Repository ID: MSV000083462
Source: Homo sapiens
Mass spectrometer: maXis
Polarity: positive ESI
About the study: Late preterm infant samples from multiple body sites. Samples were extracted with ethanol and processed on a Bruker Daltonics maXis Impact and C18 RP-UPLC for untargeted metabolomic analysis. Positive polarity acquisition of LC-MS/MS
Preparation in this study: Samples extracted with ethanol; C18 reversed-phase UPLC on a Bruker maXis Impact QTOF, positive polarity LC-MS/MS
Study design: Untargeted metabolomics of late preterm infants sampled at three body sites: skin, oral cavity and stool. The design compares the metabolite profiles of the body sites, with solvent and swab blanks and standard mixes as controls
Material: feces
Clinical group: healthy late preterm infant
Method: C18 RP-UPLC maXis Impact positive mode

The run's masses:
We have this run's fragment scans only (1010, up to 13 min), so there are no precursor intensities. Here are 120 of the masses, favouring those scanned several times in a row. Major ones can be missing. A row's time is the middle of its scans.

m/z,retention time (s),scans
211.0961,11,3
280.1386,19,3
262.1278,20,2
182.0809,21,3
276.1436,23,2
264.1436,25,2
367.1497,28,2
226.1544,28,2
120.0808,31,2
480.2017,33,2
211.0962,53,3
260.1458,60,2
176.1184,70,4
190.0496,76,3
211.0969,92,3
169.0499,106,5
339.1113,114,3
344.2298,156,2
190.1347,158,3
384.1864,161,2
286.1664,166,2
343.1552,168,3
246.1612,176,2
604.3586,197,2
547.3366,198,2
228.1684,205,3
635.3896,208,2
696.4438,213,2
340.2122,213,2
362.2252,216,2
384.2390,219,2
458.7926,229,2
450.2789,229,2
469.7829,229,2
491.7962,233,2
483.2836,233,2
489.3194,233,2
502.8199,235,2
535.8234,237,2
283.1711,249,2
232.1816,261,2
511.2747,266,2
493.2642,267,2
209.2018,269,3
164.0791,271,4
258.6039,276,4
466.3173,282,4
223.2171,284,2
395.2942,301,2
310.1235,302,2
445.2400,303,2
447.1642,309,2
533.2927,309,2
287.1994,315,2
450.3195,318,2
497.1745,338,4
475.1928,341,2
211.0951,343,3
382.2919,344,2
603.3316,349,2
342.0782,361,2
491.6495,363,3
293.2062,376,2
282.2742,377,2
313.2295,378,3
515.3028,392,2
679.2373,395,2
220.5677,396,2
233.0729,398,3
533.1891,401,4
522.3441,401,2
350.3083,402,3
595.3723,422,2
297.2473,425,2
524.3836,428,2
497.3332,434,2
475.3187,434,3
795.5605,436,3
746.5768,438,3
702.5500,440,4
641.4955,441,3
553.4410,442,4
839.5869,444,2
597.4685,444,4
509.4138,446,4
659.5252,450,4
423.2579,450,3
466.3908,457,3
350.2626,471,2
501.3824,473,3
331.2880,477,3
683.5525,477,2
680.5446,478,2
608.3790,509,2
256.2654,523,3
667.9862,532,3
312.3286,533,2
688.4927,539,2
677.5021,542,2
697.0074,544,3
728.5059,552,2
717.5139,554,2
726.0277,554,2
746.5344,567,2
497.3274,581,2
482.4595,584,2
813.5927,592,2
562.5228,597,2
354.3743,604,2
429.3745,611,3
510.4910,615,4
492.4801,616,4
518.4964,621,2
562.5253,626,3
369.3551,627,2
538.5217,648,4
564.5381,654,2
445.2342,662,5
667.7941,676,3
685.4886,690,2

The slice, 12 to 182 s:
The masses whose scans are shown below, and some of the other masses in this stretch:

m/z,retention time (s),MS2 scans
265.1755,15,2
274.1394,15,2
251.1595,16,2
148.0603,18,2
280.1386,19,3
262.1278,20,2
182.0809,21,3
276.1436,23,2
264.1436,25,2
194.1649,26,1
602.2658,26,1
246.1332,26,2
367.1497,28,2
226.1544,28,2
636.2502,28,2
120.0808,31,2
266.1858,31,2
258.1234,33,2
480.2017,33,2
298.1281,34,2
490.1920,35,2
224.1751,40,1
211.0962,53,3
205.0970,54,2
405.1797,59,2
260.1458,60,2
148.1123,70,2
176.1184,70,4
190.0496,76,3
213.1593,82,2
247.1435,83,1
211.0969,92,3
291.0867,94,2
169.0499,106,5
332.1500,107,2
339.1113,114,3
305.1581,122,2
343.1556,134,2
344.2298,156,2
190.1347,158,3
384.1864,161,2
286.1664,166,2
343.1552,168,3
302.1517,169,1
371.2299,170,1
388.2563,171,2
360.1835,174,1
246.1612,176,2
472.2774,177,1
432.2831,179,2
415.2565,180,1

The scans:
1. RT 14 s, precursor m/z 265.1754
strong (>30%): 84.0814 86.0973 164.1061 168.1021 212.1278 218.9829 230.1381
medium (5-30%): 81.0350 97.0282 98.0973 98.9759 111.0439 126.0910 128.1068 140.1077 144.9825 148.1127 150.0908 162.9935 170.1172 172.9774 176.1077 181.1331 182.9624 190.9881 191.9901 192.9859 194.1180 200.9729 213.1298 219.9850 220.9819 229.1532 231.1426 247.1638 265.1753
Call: C11H25N2O5+; most likely C11H24N2O5 as [M+H]+. No structure assigned. Likely class: Organooxygen compounds.
Structure candidates for C11H24N2O5 [M+H]+, most likely first:
- NCCCCCNCC(=O)C(O)C(O)C(O)CO (in silico): 0.08
- NCCCCCNC(C=O)C(O)C(O)C(O)CO (in silico): 0.05
- other: 0.87
Peaks:
- 265.1753 C11H25N2O5+ (precursor)
- 247.1638 C11H23N2O4+
- 230.1381 C11H20NO4+
- 229.1532 C11H21N2O3+
- 212.1278 C11H18NO3+
- 194.1180 C11H16NO2+
- 181.1331 C10H17N2O+
- 176.1077 C11H14NO+
- 170.1172 C9H16NO2+
- 168.1021 C9H14NO2+
- 164.1061 C10H14NO+
- 150.0908 C9H12NO+
- 148.1127 C10H14N+
- 140.1077 C8H14NO+
- 128.1068 C7H14NO+
- 126.0910 C7H12NO+
- 111.0439 C6H7O2+
- 98.0973 C6H12N+
- 97.0282 C5H5O2+
- 86.0973 C5H12N+
- 84.0814 C5H10N+
- 81.0350 C5H5O+

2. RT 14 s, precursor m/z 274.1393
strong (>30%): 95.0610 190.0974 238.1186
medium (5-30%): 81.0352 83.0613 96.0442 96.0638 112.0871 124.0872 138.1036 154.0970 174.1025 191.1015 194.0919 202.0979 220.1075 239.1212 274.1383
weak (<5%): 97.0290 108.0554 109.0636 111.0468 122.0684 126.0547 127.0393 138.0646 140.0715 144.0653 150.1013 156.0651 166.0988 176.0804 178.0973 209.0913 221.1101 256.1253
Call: C11H20N3O5+; most likely C11H19N3O5 as [M+H]+. No structure assigned.
Structure candidates for C11H19N3O5 [M+H]+, most likely first:
- O=CC(NCCc1c[nH]cn1)C(O)C(O)C(O)CO (in silico): 0.08
- O=C(CNCCc1cnc[nH]1)C(O)C(O)C(O)CO (in silico): 0.05
- other: 0.87
Peaks:
- 274.1383 C11H20N3O5+ (precursor)
- 238.1186 C11H16N3O3+
- 220.1075 C11H14N3O2+
- 202.0979 C11H12N3O+
- 194.0919 C9H12N3O2+
- 190.0974 C10H12N3O+
- 178.0973 C9H12N3O+
- 174.1025 C10H12N3+
- 154.0970 C7H12N3O+
- 138.1036 C7H12N3+
- 126.0547 C6H8NO2+
- 124.0872 C6H10N3+
- 112.0871 C5H10N3+
- 108.0554 C5H6N3+
- 97.0290 C5H5O2+
- 96.0442 C5H6NO+
- 95.0610 C5H7N2+
- 83.0613 C4H7N2+
- 81.0352 C5H5O+

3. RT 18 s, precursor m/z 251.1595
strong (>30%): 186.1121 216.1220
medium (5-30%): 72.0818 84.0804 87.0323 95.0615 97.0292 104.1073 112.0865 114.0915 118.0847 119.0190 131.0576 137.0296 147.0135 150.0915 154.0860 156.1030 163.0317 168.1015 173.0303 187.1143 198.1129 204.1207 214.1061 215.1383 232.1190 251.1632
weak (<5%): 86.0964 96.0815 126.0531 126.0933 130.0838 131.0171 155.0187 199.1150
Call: C10H23N2O5+; most likely C10H22N2O5 as [M+H]+. No structure assigned. This scan alone may not settle the call.
Peaks:
- 251.1632 C10H23N2O5+ (precursor)
- 216.1220 C10H18NO4+
- 215.1383 C10H19N2O3+
- 198.1129 C10H16NO3+
- 186.1121 C9H16NO3+
- 168.1015 C9H14NO2+
- 156.1030 C8H14NO2+
- 154.0860 C8H12NO2+
- 150.0915 C9H12NO+
- 126.0933 C7H12NO+
- 118.0847 C5H12NO2+
- 114.0915 C6H12NO+
- 104.1073 C5H14NO+
- 97.0292 C5H5O2+
- 95.0615 C5H7N2+
- 86.0964 C5H12N+
- 84.0804 C5H10N+
- 72.0818 C4H10N+

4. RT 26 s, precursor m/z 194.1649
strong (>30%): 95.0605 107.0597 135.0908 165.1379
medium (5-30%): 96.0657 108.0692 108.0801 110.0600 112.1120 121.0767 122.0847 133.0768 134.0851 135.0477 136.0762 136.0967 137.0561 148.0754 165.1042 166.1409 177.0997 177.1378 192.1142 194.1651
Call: C11H20N3+; most likely C11H19N3 as [M+H]+. No structure assigned.
Structure candidates for C11H19N3 [M+H]+, most likely first:
- CC(C)CCC1NCCc2[nH]cnc21: 0.18
- CC(C)C(C)C1NCCc2[nH]cnc21: 0.12
- 4-pentyl-4,5,6,7-tetrahydro-1H-imidazo[4,5-c]pyridine, CCCCCC1NCCc2[nH]cnc21: 0.09
- 4-pentan-2-yl-4,5,6,7-tetrahydro-1H-imidazo[4,5-c]pyridine, CCCC(C)C1NCCc2[nH]cnc21: 0.09
- other: 0.52
Peaks:
- 194.1651 C11H20N3+ (precursor)
- 177.1378 C11H17N2+
- 165.1379 C10H17N2+
- 135.0908 C8H11N2+
- 121.0767 C7H9N2+
- 112.1120 C7H14N+
- 108.0801 C7H10N+
- 107.0597 C6H7N2+
- 95.0605 C5H7N2+

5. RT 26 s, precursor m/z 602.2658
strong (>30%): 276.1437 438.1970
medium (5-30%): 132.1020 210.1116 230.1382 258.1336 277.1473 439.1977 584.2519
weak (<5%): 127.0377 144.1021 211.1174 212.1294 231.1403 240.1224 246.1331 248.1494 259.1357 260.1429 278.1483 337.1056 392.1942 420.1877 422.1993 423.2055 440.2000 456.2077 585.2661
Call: C24H44NO16+; most likely C24H43NO16 as [M+H]+. No structure assigned.
Peaks:
- 584.2519 C24H42NO15+
- 438.1970 C18H32NO11+
- 276.1437 C12H22NO6+
- 258.1336 C12H20NO5+
- 230.1382 C11H20NO4+
- 210.1116 C11H16NO3+
- 132.1020 C6H14NO2+

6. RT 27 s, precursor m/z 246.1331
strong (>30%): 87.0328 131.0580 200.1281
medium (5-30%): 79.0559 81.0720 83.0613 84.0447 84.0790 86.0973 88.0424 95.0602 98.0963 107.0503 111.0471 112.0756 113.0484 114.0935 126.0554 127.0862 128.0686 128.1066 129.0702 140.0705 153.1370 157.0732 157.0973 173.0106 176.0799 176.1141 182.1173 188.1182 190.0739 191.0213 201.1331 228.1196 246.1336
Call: The ion is C11H20NO5+. Likely class: Carboxylic acids and derivatives.
Structure candidates for C11H19NO5 [M+H]+, most likely first:
- CC(C)CC(C(=O)O)N1CC(O)CC1C(=O)O: 0.11
- other: 0.89
Peaks:
- 246.1336 C11H20NO5+ (precursor)
- 200.1281 C10H18NO3+
- 182.1173 C10H16NO2+
- 140.0705 C7H10NO2+
- 129.0702 C10H9+
- 128.1066 C7H14NO+
- 126.0554 C6H8NO2+
- 114.0935 C6H12NO+
- 112.0756 C6H10NO+
- 107.0503 C7H7O+
- 98.0963 C6H12N+
- 86.0973 C5H12N+
- 84.0447 C4H6NO+
- 81.0720 C6H9+
- 79.0559 C6H7+

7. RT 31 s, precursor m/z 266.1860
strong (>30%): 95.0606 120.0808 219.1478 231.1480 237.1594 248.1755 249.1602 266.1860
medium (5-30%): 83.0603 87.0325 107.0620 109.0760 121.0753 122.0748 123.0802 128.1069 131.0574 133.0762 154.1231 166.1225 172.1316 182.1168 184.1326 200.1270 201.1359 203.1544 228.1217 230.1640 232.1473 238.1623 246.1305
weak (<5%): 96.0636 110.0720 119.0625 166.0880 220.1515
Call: Best ion formula, uncertain: C14H24N3O2+.
Peaks:
- 266.1860 C14H24N3O2+ (precursor)
- 249.1602 C14H21N2O2+
- 248.1755 C14H22N3O+
- 237.1594 C13H21N2O2+
- 232.1473 C13H18N3O+
- 231.1480 C14H19N2O+
- 230.1640 C14H20N3+
- 219.1478 C13H19N2O+
- 203.1544 C13H19N2+
- 184.1326 C10H18NO2+
- 182.1168 C10H16NO2+
- 166.1225 C10H16NO+
- 166.0880 C9H12NO2+
- 154.1231 C9H16NO+
- 133.0762 C8H9N2+
- 128.1069 C7H14NO+
- 123.0802 C8H11O+
- 121.0753 C7H9N2+
- 120.0808 C8H10N+
- 119.0625 C7H7N2+
- 110.0720 C5H8N3+
- 109.0760 C6H9N2+
- 107.0620 C6H7N2+
- 95.0606 C5H7N2+
- 83.0603 C4H7N2+

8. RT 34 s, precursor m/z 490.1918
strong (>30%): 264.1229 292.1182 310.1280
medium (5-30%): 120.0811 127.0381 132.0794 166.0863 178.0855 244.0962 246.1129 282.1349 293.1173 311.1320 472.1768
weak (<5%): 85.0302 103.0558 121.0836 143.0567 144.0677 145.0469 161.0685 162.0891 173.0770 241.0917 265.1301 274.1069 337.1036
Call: C21H32NO12+; most likely C21H31NO12 as [M+H]+. No structure assigned. Likely class: Carboxylic acids and derivatives.
Structure candidates for C21H31NO12 [M+H]+, most likely first:
- O=C(O)C(Cc1ccccc1)NCC1(O)OCC(O)C(OC2OC(CO)C(O)C(O)C2O)C1O: 0.24
- O=C(O)C(Cc1ccccc1)NCC1(O)OC(CO)C(OC2OC(CO)C(O)C(O)C2O)C1O (in silico): 0.06
- other: 0.70
Peaks:
- 310.1280 C15H20NO6+
- 293.1173 C19H17O3+
- 292.1182 C15H18NO5+
- 282.1349 C14H20NO5+
- 264.1229 C14H18NO4+
- 246.1129 C14H16NO3+
- 244.0962 C14H14NO3+
- 178.0855 C10H12NO2+
- 166.0863 C9H12NO2+
- 132.0794 C9H10N+
- 127.0381 C6H7O3+
- 120.0811 C8H10N+

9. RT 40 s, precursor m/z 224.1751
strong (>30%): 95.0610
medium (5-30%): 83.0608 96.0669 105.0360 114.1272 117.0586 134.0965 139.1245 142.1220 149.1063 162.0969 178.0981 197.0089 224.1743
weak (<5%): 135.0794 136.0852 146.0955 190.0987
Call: C12H22N3O+; most likely C12H21N3O as [M+H]+. No structure assigned.
Peaks:
- 224.1743 C12H22N3O+ (precursor)
- 149.1063 C9H13N2+
- 146.0955 C10H12N+
- 142.1220 C8H16NO+
- 139.1245 C8H15N2+
- 134.0965 C9H12N+
- 114.1272 C7H16N+
- 95.0610 C5H7N2+
- 83.0608 C4H7N2+

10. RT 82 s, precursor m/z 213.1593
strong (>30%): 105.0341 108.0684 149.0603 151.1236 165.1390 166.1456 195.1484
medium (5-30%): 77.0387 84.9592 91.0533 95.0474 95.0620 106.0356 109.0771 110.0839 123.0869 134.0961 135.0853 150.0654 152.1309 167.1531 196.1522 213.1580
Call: The ion is C11H21N2O2+.
Peaks:
- 213.1580 C11H21N2O2+ (precursor)
- 195.1484 C11H19N2O+
- 167.1531 C10H19N2+
- 165.1390 C10H17N2+
- 151.1236 C9H15N2+
- 134.0961 C9H12N+
- 109.0771 C6H9N2+
- 105.0341 C7H5O+
- 95.0620 C5H7N2+
- 91.0533 C7H7+
- 77.0387 C6H5+

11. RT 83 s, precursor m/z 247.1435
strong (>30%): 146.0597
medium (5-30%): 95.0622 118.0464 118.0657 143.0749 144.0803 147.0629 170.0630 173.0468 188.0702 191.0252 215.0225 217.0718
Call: Best ion formula, uncertain: C14H19N2O2+. This scan alone may not settle the call.
Peaks:
- 188.0702 C11H10NO2+
- 146.0597 C9H8NO+
- 144.0803 C10H10N+
- 118.0657 C8H8N+
- 95.0622 C5H7N2+

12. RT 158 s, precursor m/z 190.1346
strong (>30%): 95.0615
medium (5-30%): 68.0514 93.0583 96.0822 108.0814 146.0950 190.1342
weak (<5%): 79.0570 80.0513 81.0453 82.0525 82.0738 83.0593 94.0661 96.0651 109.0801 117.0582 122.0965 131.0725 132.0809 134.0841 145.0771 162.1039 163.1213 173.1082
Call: C11H16N3+; most likely C11H15N3 as [M+H]+. No structure assigned.
Structure candidates for C11H15N3 [M+H]+, most likely first:
- 5-[2-(2,5-dimethylpyrrol-1-yl)ethyl]-1H-imidazole, Cc1ccc(C)n1CCc1cnc[nH]1: 0.43
- other: 0.57
Peaks:
- 190.1342 C11H16N3+ (precursor)
- 146.0950 C10H12N+
- 108.0814 C7H10N+
- 96.0822 C6H10N+
- 95.0615 C5H7N2+
- 80.0513 C5H6N+
- 68.0514 C4H6N+

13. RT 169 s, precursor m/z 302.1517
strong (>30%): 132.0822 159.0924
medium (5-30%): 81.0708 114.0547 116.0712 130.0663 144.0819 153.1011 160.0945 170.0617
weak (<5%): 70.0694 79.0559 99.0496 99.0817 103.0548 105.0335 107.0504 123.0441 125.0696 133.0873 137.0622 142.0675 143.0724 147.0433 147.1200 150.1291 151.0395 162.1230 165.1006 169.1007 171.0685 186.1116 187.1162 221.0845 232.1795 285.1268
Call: [M+H]+ of C16H19N3O3; probably trp-pro, NC(Cc1c[nH]c2ccccc12)C(=O)N1CCCC1C(=O)O or a near isomer. Likely class: Carboxylic acids and derivatives.
Peaks:
- 285.1268 C16H17N2O3+
- 170.0617 C11H8NO+
- 159.0924 C10H11N2+
- 153.1011 C8H13N2O+
- 151.0395 C8H7O3+
- 144.0819 C10H10N+
- 132.0822 C9H10N+
- 130.0663 C9H8N+
- 116.0712 C5H10NO2+
- 114.0547 C5H8NO2+
- 103.0548 C8H7+
- 81.0708 C6H9+

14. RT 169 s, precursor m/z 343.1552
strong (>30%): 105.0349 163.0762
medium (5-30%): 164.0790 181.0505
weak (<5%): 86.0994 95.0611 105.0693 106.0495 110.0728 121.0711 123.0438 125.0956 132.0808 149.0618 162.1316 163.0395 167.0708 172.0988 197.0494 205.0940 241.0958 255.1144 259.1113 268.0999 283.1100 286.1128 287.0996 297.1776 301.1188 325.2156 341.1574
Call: C20H23O5+; most likely C20H22O5 as [M+H]+. No structure assigned.
Peaks:
- 181.0505 C9H9O4+
- 163.0762 C10H11O2+
- 105.0349 C7H5O+

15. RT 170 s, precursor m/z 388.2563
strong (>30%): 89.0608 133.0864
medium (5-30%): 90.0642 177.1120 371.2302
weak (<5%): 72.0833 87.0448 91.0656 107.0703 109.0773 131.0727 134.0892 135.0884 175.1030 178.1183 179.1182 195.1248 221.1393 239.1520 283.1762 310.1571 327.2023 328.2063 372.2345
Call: [M+NH4]+ of C16H34O9, probably Octaethylene glycol, OCCOCCOCCOCCOCCOCCOCCOCCO. Likely class: Organooxygen compounds.
Structure candidates for C16H34O9 [M+NH4]+, most likely first:
- Octaethylene glycol, OCCOCCOCCOCCOCCOCCOCCOCCO: 0.89
- other: 0.11
Peaks:
- 371.2302 C16H35O9+
- 327.2023 C14H31O8+ (piece *OCCOCCOCCOCCOCCOCCOCCO)
- 177.1120 C8H17O4+ (piece *CCOCCOCCOCCO)
- 133.0864 C6H13O3+ (piece *CCOCCOCCO)
- 89.0608 C4H9O2+ (piece *CCOCCO)

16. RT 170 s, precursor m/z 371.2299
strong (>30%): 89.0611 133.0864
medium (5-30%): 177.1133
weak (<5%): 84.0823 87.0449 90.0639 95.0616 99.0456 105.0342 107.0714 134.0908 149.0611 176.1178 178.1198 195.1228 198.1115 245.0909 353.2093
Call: Comes out with scan 15, and together they fit one molecule, C16H34O9, as [M+NH4]+ there and [M+H]+ here. Octaethylene glycol, OCCOCCOCCOCCOCCOCCOCCOCCO; C16H34O9, [M+H]+. No standard was run. Likely class: Organooxygen compounds.
Structure candidates for C16H34O9 [M+H]+, most likely first:
- Octaethylene glycol, OCCOCCOCCOCCOCCOCCOCCOCCO: 0.90
- other: 0.10
Peaks:
- 177.1133 C8H17O4+ (piece *CCOCCOCCOCCO)
- 133.0864 C6H13O3+ (piece *CCOCCOCCO)
- 105.0342 C7H5O+
- 89.0611 C4H9O2+ (piece *CCOCCO)
- 87.0449 C4H7O2+

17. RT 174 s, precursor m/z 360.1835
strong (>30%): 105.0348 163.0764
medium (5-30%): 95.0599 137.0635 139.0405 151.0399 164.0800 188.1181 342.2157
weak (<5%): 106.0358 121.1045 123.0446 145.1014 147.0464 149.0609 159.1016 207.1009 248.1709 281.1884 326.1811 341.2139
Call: Tentatively Di(propylene glycol) dibenzoate, CC(COCC(C)OC(=O)c1ccccc1)OC(=O)c1ccccc1 (C20H22O5, [M+NH4]+). Likely class: Benzene and substituted derivatives.
Structure candidates for C20H22O5 [M+NH4]+, most likely first:
- Di(propylene glycol) dibenzoate, CC(COCC(C)OC(=O)c1ccccc1)OC(=O)c1ccccc1: 0.60
- 2-(2-benzoyloxypropoxy)propyl benzoate, CC(COC(=O)c1ccccc1)OCC(C)OC(=O)c1ccccc1: 0.14
- 2-(1-benzoyloxypropan-2-yloxy)propyl benzoate, CC(COC(=O)c1ccccc1)OC(C)COC(=O)c1ccccc1: 0.06
- 3-(3-benzoyloxypropoxy)propyl benzoate, O=C(OCCCOCCCOC(=O)c1ccccc1)c1ccccc1: 0.04
- other: 0.16
Peaks:
- 207.1009 C12H15O3+
- 163.0764 C10H11O2+
- 151.0399 C8H7O3+
- 149.0609 C9H9O2+
- 147.0464 C9H7O2+
- 145.1014 C11H13+
- 139.0405 C7H7O3+
- 105.0348 C7H5O+

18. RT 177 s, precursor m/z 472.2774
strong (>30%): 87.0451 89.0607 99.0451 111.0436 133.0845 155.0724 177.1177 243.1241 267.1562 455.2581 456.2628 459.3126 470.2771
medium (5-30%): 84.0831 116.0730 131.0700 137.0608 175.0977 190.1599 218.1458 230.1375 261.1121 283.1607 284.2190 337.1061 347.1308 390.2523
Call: Best ion formula, uncertain: C20H42NO11+. This scan alone may not settle the call.
Peaks:
- 390.2523 C19H36NO7+
- 243.1241 C12H19O5+
- 230.1375 C11H20NO4+
- 190.1599 C13H20N+
- 175.0977 C8H15O4+
- 155.0724 C8H11O3+
- 137.0608 C8H9O2+
- 133.0845 C6H13O3+
- 131.0700 C6H11O3+
- 111.0436 C6H7O2+
- 99.0451 C5H7O2+
- 89.0607 C4H9O2+
- 87.0451 C4H7O2+

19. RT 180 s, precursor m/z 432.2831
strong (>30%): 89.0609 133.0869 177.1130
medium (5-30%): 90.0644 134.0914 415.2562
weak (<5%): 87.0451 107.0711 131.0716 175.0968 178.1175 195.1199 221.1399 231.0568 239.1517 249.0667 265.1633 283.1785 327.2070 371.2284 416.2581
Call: [M+NH4]+ of C18H38O10, probably Nonaethylene glycol, OCCOCCOCCOCCOCCOCCOCCOCCOCCO. Likely class: Organooxygen compounds.
Structure candidates for C18H38O10 [M+NH4]+, most likely first:
- Nonaethylene glycol, OCCOCCOCCOCCOCCOCCOCCOCCOCCO: 0.88
- other: 0.12
Peaks:
- 415.2562 C18H39O10+
- 221.1399 C10H21O5+ (piece *CCOCCOCCOCCOCCO)
- 177.1130 C8H17O4+ (piece *CCOCCOCCOCCO)
- 133.0869 C6H13O3+ (piece *CCOCCOCCO)
- 107.0711 C4H11O3+ (piece *OCCOCCO)
- 89.0609 C4H9O2+ (piece *CCOCCO)
- 87.0451 C4H7O2+

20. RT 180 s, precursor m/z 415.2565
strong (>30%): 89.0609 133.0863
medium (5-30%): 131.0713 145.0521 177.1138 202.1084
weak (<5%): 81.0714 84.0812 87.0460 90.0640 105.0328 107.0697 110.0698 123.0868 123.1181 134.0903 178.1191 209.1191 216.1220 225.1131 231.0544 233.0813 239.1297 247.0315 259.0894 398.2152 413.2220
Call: Elutes with scan 19, and together they fit one molecule, C18H38O10, as [M+NH4]+ there and [M+H]+ here. [M+H]+ of C18H38O10, probably Nonaethylene glycol, OCCOCCOCCOCCOCCOCCOCCOCCOCCO. Likely class: Organooxygen compounds.
Structure candidates for C18H38O10 [M+H]+, most likely first:
- Nonaethylene glycol, OCCOCCOCCOCCOCCOCCOCCOCCOCCO: 0.78
- other: 0.22
Peaks:
- 225.1131 C12H17O4+
- 177.1138 C8H17O4+ (piece *CCOCCOCCOCCO)
- 133.0863 C6H13O3+ (piece *CCOCCOCCO)
- 131.0713 C6H11O3+
- 89.0609 C4H9O2+ (piece *CCOCCO)

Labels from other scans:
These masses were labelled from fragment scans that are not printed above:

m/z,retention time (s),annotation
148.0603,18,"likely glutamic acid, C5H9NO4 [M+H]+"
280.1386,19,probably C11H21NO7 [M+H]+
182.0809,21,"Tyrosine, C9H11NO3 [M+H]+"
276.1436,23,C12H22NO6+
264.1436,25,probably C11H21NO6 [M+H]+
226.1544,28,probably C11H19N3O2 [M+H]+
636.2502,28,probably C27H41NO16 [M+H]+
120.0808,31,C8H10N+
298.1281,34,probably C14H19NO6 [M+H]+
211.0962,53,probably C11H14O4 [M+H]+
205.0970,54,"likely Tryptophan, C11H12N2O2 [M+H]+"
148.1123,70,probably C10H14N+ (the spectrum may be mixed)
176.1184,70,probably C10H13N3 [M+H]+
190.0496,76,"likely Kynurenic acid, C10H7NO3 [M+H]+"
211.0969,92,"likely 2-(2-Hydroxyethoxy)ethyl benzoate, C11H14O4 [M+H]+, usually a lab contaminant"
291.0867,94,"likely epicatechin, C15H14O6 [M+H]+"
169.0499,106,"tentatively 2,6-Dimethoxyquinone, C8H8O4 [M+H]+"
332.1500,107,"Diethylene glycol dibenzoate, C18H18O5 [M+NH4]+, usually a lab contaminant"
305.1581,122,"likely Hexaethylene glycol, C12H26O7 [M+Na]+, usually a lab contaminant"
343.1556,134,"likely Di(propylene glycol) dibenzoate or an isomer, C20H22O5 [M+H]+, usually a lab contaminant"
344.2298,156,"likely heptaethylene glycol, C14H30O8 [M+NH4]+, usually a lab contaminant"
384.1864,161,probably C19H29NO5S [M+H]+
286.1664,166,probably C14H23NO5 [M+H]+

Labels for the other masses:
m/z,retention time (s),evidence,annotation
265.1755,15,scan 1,probably C11H24N2O5 [M+H]+
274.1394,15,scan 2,probably C11H19N3O5 [M+H]+
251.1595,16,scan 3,probably C10H22N2O5 [M+H]+
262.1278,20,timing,probably [M+H-H2O]+ of the molecule that gives 280.1386 (C11H21NO7)
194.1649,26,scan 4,probably C11H19N3 [M+H]+
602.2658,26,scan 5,probably C24H43NO16 [M+H]+
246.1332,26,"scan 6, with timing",probably [M+H-H2O]+ of the molecule that gives 264.1436 (C11H21NO6)
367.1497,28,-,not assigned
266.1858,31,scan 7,tentatively C14H24N3O2+
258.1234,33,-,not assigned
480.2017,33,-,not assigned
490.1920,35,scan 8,probably C21H31NO12 [M+H]+
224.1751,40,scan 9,probably C12H21N3O [M+H]+
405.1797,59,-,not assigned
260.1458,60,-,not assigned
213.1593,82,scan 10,C11H21N2O2+
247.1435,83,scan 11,tentatively C14H19N2O2+
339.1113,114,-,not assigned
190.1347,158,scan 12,probably C11H15N3 [M+H]+
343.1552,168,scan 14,probably C20H22O5 [M+H]+
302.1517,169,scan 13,"likely trp-pro or an isomer, C16H19N3O3 [M+H]+"
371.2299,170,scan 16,"Octaethylene glycol, C16H34O9 [M+H]+, usually a lab contaminant"
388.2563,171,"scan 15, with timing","probably [M+NH4]+ of the molecule that gives 371.2299 (Octaethylene glycol), usually a lab contaminant"
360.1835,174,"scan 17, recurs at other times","tentatively Di(propylene glycol) dibenzoate, C20H22O5 [M+NH4]+, usually a lab contaminant (perhaps background, or a peak's tail)"
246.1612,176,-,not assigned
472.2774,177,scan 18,"tentatively C20H42NO11+, in a PEG-type series, so probably a contaminant"
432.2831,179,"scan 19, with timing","probably [M+NH4]+ of the molecule that gives 415.2565 (likely Nonaethylene glycol), usually a lab contaminant"
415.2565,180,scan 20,"likely Nonaethylene glycol, C18H38O10 [M+H]+, usually a lab contaminant"

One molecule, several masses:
- At 19 s, 2 masses probably come from one molecule, C11H21NO7: 280.1386 [M+H]+ and 262.1278 [M+H-H2O]+.
- At 25 s, 2 masses probably come from one molecule, C11H21NO6: 264.1436 [M+H]+ and 246.1332 [M+H-H2O]+.
- At 170 s, 2 masses probably come from one molecule, Octaethylene glycol (C16H34O9), usually a lab contaminant: 371.2299 [M+H]+ and 388.2563 [M+NH4]+.
- At 180 s, 2 masses probably come from one molecule, likely Nonaethylene glycol (C18H38O10), usually a lab contaminant: 415.2565 [M+H]+ and 432.2831 [M+NH4]+.